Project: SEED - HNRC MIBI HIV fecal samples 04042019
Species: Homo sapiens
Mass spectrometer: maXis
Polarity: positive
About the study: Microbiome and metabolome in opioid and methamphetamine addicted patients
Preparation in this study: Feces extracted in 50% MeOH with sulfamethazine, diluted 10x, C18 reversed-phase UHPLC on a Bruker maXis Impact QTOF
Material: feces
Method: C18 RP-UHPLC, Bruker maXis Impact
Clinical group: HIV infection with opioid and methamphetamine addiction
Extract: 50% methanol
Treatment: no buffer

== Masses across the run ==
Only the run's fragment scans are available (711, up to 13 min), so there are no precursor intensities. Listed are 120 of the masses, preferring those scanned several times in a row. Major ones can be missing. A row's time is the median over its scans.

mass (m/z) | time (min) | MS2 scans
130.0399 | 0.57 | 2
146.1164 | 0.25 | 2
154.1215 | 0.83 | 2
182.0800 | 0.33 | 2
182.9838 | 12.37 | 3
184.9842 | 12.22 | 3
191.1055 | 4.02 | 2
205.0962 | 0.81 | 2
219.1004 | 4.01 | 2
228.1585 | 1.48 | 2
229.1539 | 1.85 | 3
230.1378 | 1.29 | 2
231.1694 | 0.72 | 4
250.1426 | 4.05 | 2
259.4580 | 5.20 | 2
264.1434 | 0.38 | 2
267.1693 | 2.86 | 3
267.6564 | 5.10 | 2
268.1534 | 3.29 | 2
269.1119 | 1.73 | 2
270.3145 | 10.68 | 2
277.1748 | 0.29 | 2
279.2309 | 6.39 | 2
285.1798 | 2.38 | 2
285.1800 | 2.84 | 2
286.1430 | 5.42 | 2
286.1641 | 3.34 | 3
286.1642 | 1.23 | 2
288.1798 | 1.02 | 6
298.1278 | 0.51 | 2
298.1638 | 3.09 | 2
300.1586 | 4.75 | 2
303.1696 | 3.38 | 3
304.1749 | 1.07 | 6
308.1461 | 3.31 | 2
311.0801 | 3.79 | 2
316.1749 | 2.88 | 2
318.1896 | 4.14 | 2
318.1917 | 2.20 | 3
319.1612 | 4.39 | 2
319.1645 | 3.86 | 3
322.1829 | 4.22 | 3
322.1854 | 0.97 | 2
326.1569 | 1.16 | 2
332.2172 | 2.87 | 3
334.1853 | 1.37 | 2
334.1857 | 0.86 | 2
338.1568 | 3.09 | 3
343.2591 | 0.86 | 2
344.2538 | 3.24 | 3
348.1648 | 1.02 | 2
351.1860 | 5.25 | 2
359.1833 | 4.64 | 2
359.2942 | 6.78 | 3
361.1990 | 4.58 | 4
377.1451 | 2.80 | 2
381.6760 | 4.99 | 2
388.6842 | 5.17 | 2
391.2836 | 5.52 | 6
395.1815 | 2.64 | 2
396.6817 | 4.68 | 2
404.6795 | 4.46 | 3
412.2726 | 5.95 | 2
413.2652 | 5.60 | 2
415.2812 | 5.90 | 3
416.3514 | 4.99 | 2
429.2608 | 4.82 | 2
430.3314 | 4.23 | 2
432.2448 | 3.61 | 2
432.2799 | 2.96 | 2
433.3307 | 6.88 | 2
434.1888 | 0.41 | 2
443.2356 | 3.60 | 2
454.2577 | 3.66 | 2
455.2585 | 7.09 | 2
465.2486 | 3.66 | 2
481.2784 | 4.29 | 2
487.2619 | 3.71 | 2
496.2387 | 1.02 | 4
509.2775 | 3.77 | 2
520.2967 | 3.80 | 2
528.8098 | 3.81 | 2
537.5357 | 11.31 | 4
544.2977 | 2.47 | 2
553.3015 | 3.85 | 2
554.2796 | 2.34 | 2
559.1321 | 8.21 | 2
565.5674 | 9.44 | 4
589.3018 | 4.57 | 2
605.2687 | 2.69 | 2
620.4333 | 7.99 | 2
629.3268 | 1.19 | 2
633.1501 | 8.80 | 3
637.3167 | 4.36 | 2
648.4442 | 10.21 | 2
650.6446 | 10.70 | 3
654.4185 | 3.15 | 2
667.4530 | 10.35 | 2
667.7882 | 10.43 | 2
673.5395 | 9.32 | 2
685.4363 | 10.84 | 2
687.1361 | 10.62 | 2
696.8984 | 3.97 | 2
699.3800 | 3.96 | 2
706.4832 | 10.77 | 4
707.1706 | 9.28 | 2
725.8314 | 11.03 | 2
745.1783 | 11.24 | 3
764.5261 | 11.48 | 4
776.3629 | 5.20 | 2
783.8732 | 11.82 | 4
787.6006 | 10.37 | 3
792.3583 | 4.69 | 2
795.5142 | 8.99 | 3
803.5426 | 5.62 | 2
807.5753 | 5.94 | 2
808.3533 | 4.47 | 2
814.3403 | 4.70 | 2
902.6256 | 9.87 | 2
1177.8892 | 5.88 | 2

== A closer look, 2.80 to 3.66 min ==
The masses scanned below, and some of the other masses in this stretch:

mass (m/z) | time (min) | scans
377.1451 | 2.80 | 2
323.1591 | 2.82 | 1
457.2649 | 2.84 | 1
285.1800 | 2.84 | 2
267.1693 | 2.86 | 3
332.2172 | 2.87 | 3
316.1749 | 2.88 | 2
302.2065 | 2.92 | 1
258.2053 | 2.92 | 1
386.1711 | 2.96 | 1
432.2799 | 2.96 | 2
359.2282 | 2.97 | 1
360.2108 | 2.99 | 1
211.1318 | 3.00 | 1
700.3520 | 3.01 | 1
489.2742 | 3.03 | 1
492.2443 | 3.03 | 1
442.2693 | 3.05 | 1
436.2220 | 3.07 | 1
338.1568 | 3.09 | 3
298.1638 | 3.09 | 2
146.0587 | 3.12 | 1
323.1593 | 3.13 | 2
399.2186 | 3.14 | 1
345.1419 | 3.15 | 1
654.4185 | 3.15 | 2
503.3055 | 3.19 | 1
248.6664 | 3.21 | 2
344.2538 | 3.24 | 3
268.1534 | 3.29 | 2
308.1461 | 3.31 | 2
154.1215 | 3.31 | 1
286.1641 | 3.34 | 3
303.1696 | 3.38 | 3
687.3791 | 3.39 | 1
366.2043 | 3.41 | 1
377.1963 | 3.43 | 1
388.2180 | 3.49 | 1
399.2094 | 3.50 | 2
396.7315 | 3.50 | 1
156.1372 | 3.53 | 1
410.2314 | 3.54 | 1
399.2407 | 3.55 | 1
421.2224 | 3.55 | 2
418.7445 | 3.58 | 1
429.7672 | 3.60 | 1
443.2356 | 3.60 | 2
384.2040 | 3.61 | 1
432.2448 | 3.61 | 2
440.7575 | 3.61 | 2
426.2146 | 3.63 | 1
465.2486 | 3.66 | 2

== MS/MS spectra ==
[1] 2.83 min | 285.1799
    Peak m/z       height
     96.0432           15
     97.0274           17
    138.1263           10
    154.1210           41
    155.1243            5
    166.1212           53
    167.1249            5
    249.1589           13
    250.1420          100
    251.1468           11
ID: The ion is C14H25N2O4+. Confidence 0.95.
Peaks: 96.0432: C5H6NO+ (loss of C9H19NO3); 97.0274: C5H5O2+ (loss of C9H20N2O2); 138.1263: C9H16N+ (loss of C5H9NO4); 154.1210: C9H16NO+ (loss of C5H9NO3); 166.1212: C10H16NO+ (loss of C4H9NO3); 249.1589: C14H21N2O2+ (loss of 2 H2O); 250.1420: C14H20NO3+ (loss of H2O + NH3)

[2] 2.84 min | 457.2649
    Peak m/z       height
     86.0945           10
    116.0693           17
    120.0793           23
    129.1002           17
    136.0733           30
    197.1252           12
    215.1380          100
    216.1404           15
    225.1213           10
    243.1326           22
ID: By mass alone: 120.0793 C8H10N+, 116.0693 C5H10NO2+. No confident formula. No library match.

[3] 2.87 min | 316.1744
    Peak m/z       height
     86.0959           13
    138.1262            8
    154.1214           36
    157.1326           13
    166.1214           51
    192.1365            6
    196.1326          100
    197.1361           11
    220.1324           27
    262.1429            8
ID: Ion C15H26NO6+, likely [M+H]+ of C15H25NO6; structure open. Confidence 0.85.
Peaks: 86.0959: C5H12N+; 138.1262: C9H16N+ (loss of C6H10O6); 154.1214: C9H16NO+ (loss of C6H10O5); 166.1214: C10H16NO+ (loss of C5H10O5); 192.1365: C12H18NO+ (loss of C3H8O5); 196.1326: C11H18NO2+ (loss of C4H8O4); 220.1324: C13H18NO2+; 262.1429: C15H20NO3+ (loss of 3 H2O)

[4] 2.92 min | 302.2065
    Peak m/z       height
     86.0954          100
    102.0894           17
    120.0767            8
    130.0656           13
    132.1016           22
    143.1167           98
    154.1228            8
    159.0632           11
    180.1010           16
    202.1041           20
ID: Ion C14H28N3O4+, likely [M+H]+ of C14H27N3O4; structure open. Confidence 0.96.
Peaks: 86.0954: C5H12N+; 132.1016: C6H14NO2+ (loss of C8H14N2O2); 143.1167: C7H15N2O+ (loss of C7H13NO3); 159.0632: C7H11O4+ (loss of C7H17N3)

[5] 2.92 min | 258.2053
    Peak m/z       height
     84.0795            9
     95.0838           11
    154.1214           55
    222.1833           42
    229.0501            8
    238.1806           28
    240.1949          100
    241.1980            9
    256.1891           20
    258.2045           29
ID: Ion C14H28NO3+, likely [M+H]+ of C14H27NO3; structure open. Confidence 0.86.
Ranked candidates for C14H27NO3 [M+H]+: 0.25 CC1NC(CCCCCCCC(=O)O)CCC1O; 0.75 something else
Peaks: 84.0795: C5H10N+ (loss of C9H18O3); 95.0838: C7H11+ (loss of C7H17NO3); 154.1214: C9H16NO+ (loss of C5H12O2); 222.1833: C14H24NO+ (loss of 2 H2O); 240.1949: C14H26NO2+ (loss of H2O); 258.2045: C14H28NO3+ (precursor)

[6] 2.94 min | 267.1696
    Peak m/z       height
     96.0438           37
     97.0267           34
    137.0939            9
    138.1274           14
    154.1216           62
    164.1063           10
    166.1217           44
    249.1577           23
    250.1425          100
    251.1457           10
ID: The ion is C14H23N2O3+. Confidence 0.94.
Peaks: 96.0438: C5H6NO+ (loss of C9H17NO2); 97.0267: C5H5O2+ (loss of C9H18N2O); 137.0939: C9H13O+ (loss of C5H10N2O2); 138.1274: C9H16N+ (loss of C5H7NO3); 154.1216: C9H16NO+ (loss of C5H7NO2); 164.1063: C10H14NO+ (loss of C4H9NO2); 166.1217: C10H16NO+ (loss of C4H7NO2); 249.1577: C14H21N2O2+ (loss of H2O); 250.1425: C14H20NO3+ (loss of NH3)

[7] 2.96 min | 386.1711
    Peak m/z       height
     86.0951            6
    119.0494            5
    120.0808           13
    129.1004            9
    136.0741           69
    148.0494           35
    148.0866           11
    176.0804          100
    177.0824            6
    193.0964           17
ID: By mass alone: 86.0951 C5H12N+. No confident formula. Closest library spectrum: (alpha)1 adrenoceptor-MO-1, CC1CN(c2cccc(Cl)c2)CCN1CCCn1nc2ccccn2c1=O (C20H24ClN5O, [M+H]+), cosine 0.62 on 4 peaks; too weak to name it.

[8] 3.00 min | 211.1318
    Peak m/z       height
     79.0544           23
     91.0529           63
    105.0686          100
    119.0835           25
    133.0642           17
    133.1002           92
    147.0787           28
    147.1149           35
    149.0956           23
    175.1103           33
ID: Ion C12H19O3+, likely [M+H]+ of C12H18O3; structure open. Confidence 0.74.
Ranked candidates for C12H18O3 [M+H]+: 0.16 Jasmonic acid, CCC=CCC1C(=O)CCC1CC(=O)O; 0.84 something else
Peaks: 79.0544: C6H7+ (loss of C6H12O3); 91.0529: C7H7+ (loss of C5H12O3); 105.0686: C8H9+ (loss of C4H10O3); 119.0835: C9H11+ (loss of C3H8O3); 133.0642: C9H9O+; 133.1002: C10H13+ (loss of C2H6O3); 147.0787: C10H11O+; 147.1149: C11H15+ (loss of CH2O2 + H2O); 149.0956: C10H13O+ (loss of C2H6O2); 175.1103: C12H15O+ (loss of 2 H2O)

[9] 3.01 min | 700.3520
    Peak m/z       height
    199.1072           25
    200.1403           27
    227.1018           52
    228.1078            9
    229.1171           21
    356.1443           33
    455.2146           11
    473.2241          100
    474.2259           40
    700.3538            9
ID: No confident formula. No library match.

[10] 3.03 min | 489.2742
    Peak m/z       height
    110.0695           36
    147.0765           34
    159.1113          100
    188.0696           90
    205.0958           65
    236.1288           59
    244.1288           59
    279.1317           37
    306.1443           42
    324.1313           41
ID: No confident formula. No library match.

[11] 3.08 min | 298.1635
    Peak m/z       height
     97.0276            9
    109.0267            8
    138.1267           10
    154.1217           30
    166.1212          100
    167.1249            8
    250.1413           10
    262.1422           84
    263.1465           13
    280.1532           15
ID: The ion is C15H24NO5+. Confidence 0.95.
Peaks: 97.0276: C5H5O2+; 109.0267: C6H5O2+ (loss of C9H19NO3); 138.1267: C9H16N+ (loss of C6H8O5); 154.1217: C9H16NO+ (loss of C6H8O4); 166.1212: C10H16NO+ (loss of C5H8O4); 250.1413: C14H20NO3+ (loss of CH4O2); 262.1422: C15H20NO3+ (loss of 2 H2O); 280.1532: C15H22NO4+ (loss of H2O)

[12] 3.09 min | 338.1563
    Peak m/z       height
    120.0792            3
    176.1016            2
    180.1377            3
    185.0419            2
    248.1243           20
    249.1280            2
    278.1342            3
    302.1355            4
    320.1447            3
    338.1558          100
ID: Ion C15H25NNaO6+, likely [M+Na]+ of C15H25NO6; structure open. Confidence 0.92.
Peaks: 120.0792: C8H10N+; 180.1377: C11H18NO+ (loss of C4H7NaO5); 185.0419: C8H9O5+ (loss of C7H16NNaO); 278.1342: C13H21NNaO4+ (loss of C2H4O2); 320.1447: C15H23NNaO5+ (loss of H2O); 338.1558: C15H25NNaO6+ (precursor)

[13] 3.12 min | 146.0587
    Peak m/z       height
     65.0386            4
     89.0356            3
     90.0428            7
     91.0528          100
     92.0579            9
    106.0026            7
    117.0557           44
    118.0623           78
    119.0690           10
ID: Best ion formula, uncertain: C9H8NO+. This scan alone may not settle the call. Confidence 0.89.
Peaks: 91.0528: C7H7+ (loss of C2HNO); 117.0557: C8H7N+•

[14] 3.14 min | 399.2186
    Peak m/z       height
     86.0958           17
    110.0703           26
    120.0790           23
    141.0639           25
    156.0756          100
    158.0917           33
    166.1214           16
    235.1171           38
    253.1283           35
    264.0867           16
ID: By mass alone: 141.0639 C6H9N2O2+, 120.0790 C8H10N+, 86.0958 C5H12N+. No confident formula. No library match.

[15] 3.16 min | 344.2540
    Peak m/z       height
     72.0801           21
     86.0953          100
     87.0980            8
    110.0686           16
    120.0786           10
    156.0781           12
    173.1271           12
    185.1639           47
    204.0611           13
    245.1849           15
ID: Ion C17H34N3O4+, likely [M+H]+ of C17H33N3O4; structure open. Confidence 0.95.
Peaks: 72.0801: C4H10N+; 86.0953: C5H12N+; 173.1271: C8H17N2O2+ (loss of C9H17NO2); 185.1639: C10H21N2O+ (loss of C7H13NO3); 245.1849: C12H25N2O3+ (loss of C5H9NO)

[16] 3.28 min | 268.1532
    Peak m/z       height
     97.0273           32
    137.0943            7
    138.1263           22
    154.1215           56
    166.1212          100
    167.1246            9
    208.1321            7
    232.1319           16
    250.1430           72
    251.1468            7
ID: Ion C14H22NO4+, likely [M+H]+ of C14H21NO4; structure open. Confidence 0.95.
Peaks: 97.0273: C5H5O2+ (loss of C9H17NO2); 137.0943: C9H13O+ (loss of C5H9NO3); 138.1263: C9H16N+ (loss of C5H6O4); 154.1215: C9H16NO+ (loss of C5H6O3); 166.1212: C10H16NO+ (loss of C4H6O3); 208.1321: C12H18NO2+ (loss of C2H4O2); 232.1319: C14H18NO2+ (loss of 2 H2O); 250.1430: C14H20NO3+ (loss of H2O)

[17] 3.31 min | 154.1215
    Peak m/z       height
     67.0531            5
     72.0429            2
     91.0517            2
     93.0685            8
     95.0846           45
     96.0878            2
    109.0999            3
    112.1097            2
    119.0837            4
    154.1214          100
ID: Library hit: Gabapentin-lactam; C9H15NO; [M+H]+; O=C1CC2(CCCCC2)CN1.
Peaks: 67.0531: C5H7+ (loss of C4H9NO); 72.0429: C3H6NO+ (loss of C6H10); 93.0685: C7H9+ (loss of C2H7NO); 95.0846: C7H11+ (loss of C2H5NO); 109.0999: C8H13+ (loss of CH3NO); 119.0837: C9H11+ (loss of H2O + NH3); 154.1214: C9H16NO+ (precursor)

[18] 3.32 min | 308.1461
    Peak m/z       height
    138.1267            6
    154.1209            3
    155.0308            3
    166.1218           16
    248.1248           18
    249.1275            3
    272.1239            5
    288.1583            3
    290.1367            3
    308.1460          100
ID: Ion C14H23NNaO5+, likely [M+Na]+ of C14H23NO5; structure open. Confidence 0.90.
Peaks: 138.1267: C9H16N+ (loss of C5H7NaO5); 154.1209: C9H16NO+ (loss of C5H7NaO4); 155.0308: C5H8NaO4+ (loss of C9H15NO); 166.1218: C10H16NO+ (loss of C4H7NaO4); 308.1460: C14H23NNaO5+ (precursor)

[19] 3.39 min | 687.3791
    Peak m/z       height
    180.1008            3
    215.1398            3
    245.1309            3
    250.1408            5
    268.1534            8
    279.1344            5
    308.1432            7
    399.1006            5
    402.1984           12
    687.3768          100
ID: No confident formula. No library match.

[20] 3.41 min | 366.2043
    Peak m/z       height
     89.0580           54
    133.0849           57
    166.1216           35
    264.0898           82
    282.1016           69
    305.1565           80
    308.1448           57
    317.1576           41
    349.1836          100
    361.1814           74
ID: By mass alone: 166.1216 C10H16NO+, 89.0580 C4H9O2+. No confident formula. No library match.

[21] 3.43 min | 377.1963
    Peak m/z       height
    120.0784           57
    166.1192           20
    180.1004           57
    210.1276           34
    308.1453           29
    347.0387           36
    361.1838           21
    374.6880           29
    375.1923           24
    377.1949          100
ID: No confident formula. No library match.

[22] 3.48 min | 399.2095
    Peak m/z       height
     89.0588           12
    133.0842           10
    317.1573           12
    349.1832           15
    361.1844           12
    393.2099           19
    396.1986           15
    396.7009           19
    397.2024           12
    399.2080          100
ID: By mass alone: 89.0588 C4H9O2+. No confident formula. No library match.

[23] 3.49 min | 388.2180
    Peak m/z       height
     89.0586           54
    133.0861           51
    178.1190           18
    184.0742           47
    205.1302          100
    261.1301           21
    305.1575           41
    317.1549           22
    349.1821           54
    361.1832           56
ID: By mass alone: 89.0586 C4H9O2+. No confident formula. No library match.

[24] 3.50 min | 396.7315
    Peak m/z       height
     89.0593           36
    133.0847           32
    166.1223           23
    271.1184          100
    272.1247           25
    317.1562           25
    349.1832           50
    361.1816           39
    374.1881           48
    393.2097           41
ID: By mass alone: 89.0593 C4H9O2+. No confident formula. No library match.

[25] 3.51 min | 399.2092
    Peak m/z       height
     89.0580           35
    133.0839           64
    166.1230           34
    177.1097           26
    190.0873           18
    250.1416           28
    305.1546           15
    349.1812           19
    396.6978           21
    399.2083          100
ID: By mass alone: 89.0580 C4H9O2+. No confident formula. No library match.

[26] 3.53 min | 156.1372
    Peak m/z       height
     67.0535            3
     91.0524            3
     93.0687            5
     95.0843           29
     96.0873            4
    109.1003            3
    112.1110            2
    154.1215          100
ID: The ion is C9H18NO+.

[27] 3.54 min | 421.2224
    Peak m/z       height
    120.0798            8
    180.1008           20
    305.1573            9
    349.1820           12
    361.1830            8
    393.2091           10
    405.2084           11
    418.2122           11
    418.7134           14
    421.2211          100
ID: By mass alone: 120.0798 C8H10N+. No confident formula. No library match.

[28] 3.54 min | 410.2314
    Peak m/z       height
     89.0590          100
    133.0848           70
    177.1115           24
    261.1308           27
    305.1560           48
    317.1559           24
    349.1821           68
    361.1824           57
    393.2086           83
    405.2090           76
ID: By mass alone: 89.0590 C4H9O2+. No confident formula. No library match.

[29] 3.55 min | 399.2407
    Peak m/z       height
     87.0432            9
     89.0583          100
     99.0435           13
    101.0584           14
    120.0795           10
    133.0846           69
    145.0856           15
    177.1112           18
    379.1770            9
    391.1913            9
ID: By mass alone: 145.0856 C7H13O3+, 120.0795 C8H10N+, 99.0435 C5H7O2+, 89.0583 C4H9O2+, 87.0432 C4H7O2+. No confident formula. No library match.

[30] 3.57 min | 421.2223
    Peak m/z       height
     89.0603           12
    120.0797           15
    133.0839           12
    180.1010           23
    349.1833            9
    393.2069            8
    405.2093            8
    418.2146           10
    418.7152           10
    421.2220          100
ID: By mass alone: 120.0797 C8H10N+. No confident formula. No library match.

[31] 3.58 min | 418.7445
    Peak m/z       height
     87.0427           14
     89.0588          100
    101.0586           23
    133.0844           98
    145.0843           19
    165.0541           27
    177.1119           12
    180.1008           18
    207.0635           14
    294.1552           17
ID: By mass alone: 89.0588 C4H9O2+, 87.0427 C4H7O2+. No confident formula. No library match.

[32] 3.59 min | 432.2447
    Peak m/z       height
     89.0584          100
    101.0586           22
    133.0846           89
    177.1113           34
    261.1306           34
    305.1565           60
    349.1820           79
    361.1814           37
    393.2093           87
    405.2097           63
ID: By mass alone: 89.0584 C4H9O2+. No confident formula. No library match.

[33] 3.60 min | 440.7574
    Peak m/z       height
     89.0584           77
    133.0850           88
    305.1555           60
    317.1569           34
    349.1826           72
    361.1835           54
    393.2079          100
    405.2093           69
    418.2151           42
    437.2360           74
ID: By mass alone: 133.0850 C6H13O3+, 89.0584 C4H9O2+. No confident formula. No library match.

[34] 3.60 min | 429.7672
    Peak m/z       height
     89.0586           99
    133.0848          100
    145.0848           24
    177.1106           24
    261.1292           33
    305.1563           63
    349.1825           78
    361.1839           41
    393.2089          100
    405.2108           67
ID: By mass alone: 89.0586 C4H9O2+. No confident formula. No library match.

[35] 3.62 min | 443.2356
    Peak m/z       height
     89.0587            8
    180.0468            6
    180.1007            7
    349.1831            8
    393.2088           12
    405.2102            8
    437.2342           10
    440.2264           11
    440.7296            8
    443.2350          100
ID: By mass alone: 89.0587 C4H9O2+. No confident formula. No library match.

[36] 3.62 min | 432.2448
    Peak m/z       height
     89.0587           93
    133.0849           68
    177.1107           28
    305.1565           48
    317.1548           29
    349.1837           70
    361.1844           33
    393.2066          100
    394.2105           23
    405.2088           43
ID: By mass alone: 89.0587 C4H9O2+. No confident formula. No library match.

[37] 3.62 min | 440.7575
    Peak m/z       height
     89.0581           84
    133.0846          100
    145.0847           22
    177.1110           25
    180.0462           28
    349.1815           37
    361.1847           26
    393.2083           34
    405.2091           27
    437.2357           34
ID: By mass alone: 89.0581 C4H9O2+. No confident formula. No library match.

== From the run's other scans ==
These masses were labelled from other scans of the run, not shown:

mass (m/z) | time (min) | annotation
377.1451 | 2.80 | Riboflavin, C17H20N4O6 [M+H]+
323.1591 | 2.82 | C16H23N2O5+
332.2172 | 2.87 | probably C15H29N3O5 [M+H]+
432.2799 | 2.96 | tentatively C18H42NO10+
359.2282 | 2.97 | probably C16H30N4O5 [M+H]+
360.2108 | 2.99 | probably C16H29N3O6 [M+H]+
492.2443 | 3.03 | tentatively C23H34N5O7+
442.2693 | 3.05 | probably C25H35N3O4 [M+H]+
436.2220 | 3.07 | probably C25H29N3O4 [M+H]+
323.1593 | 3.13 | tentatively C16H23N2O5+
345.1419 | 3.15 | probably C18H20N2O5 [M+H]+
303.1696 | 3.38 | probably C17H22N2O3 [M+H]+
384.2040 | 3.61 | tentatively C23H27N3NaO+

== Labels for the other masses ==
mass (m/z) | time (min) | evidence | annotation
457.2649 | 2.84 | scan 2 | unassigned
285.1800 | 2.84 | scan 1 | C14H25N2O4+
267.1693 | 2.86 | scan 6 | C14H23N2O3+
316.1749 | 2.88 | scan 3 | probably C15H25NO6 [M+H]+
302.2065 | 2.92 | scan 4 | probably C14H27N3O4 [M+H]+
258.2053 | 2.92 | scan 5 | probably C14H27NO3 [M+H]+
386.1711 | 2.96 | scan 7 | unassigned
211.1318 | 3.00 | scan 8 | probably C12H18O3 [M+H]+
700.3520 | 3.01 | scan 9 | unassigned
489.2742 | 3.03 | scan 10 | unassigned
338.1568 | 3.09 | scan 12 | probably C15H25NO6 [M+Na]+
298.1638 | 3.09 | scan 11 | C15H24NO5+
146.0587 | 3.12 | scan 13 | tentatively C9H8NO+
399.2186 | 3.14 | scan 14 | unassigned
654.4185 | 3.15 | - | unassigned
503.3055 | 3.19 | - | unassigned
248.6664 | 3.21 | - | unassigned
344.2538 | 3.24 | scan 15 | probably C17H33N3O4 [M+H]+
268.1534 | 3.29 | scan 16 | probably C14H21NO4 [M+H]+
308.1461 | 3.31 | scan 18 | probably C14H23NO5 [M+Na]+
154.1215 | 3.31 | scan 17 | putatively Gabapentin-lactam, C9H15NO [M+H]+
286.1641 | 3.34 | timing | probably [M+H]+ of the molecule that gives 308.1461 (C14H23NO5)
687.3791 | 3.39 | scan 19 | unassigned
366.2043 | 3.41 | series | likely a PEG-type polymer or detergent, one of a series with steps of C2H4O
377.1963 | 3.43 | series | likely a PEG-type polymer or detergent, one of a series with steps of C2H4O
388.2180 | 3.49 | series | likely a PEG-type polymer or detergent, one of a series with steps of C2H4O
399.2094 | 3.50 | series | likely a PEG-type polymer or detergent, one of a series with steps of C2H4O
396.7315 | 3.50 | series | likely a PEG-type polymer or detergent, one of a series with steps of C2H4O
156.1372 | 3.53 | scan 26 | probably C9H18NO+
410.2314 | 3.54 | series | likely a PEG-type polymer or detergent, one of a series with steps of C2H4O
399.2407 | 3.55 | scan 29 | unassigned
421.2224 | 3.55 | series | likely a PEG-type polymer or detergent, one of a series with steps of C2H4O
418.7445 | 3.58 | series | likely a PEG-type polymer or detergent, one of a series with steps of C2H4O
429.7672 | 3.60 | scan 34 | unassigned
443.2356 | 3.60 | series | likely a PEG-type polymer or detergent, one of a series with steps of C2H4O
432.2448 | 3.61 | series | likely a PEG-type polymer or detergent, one of a series with steps of C2H4O
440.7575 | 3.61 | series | likely a PEG-type polymer or detergent, one of a series with steps of C2H4O
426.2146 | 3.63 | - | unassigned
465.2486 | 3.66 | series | likely a PEG-type polymer or detergent, one of a series with steps of C2H4O

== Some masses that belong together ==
- At 3.31 min, 2 masses probably come from one molecule, C14H23NO5: 308.1461 [M+Na]+ and 286.1641 [M+H]+.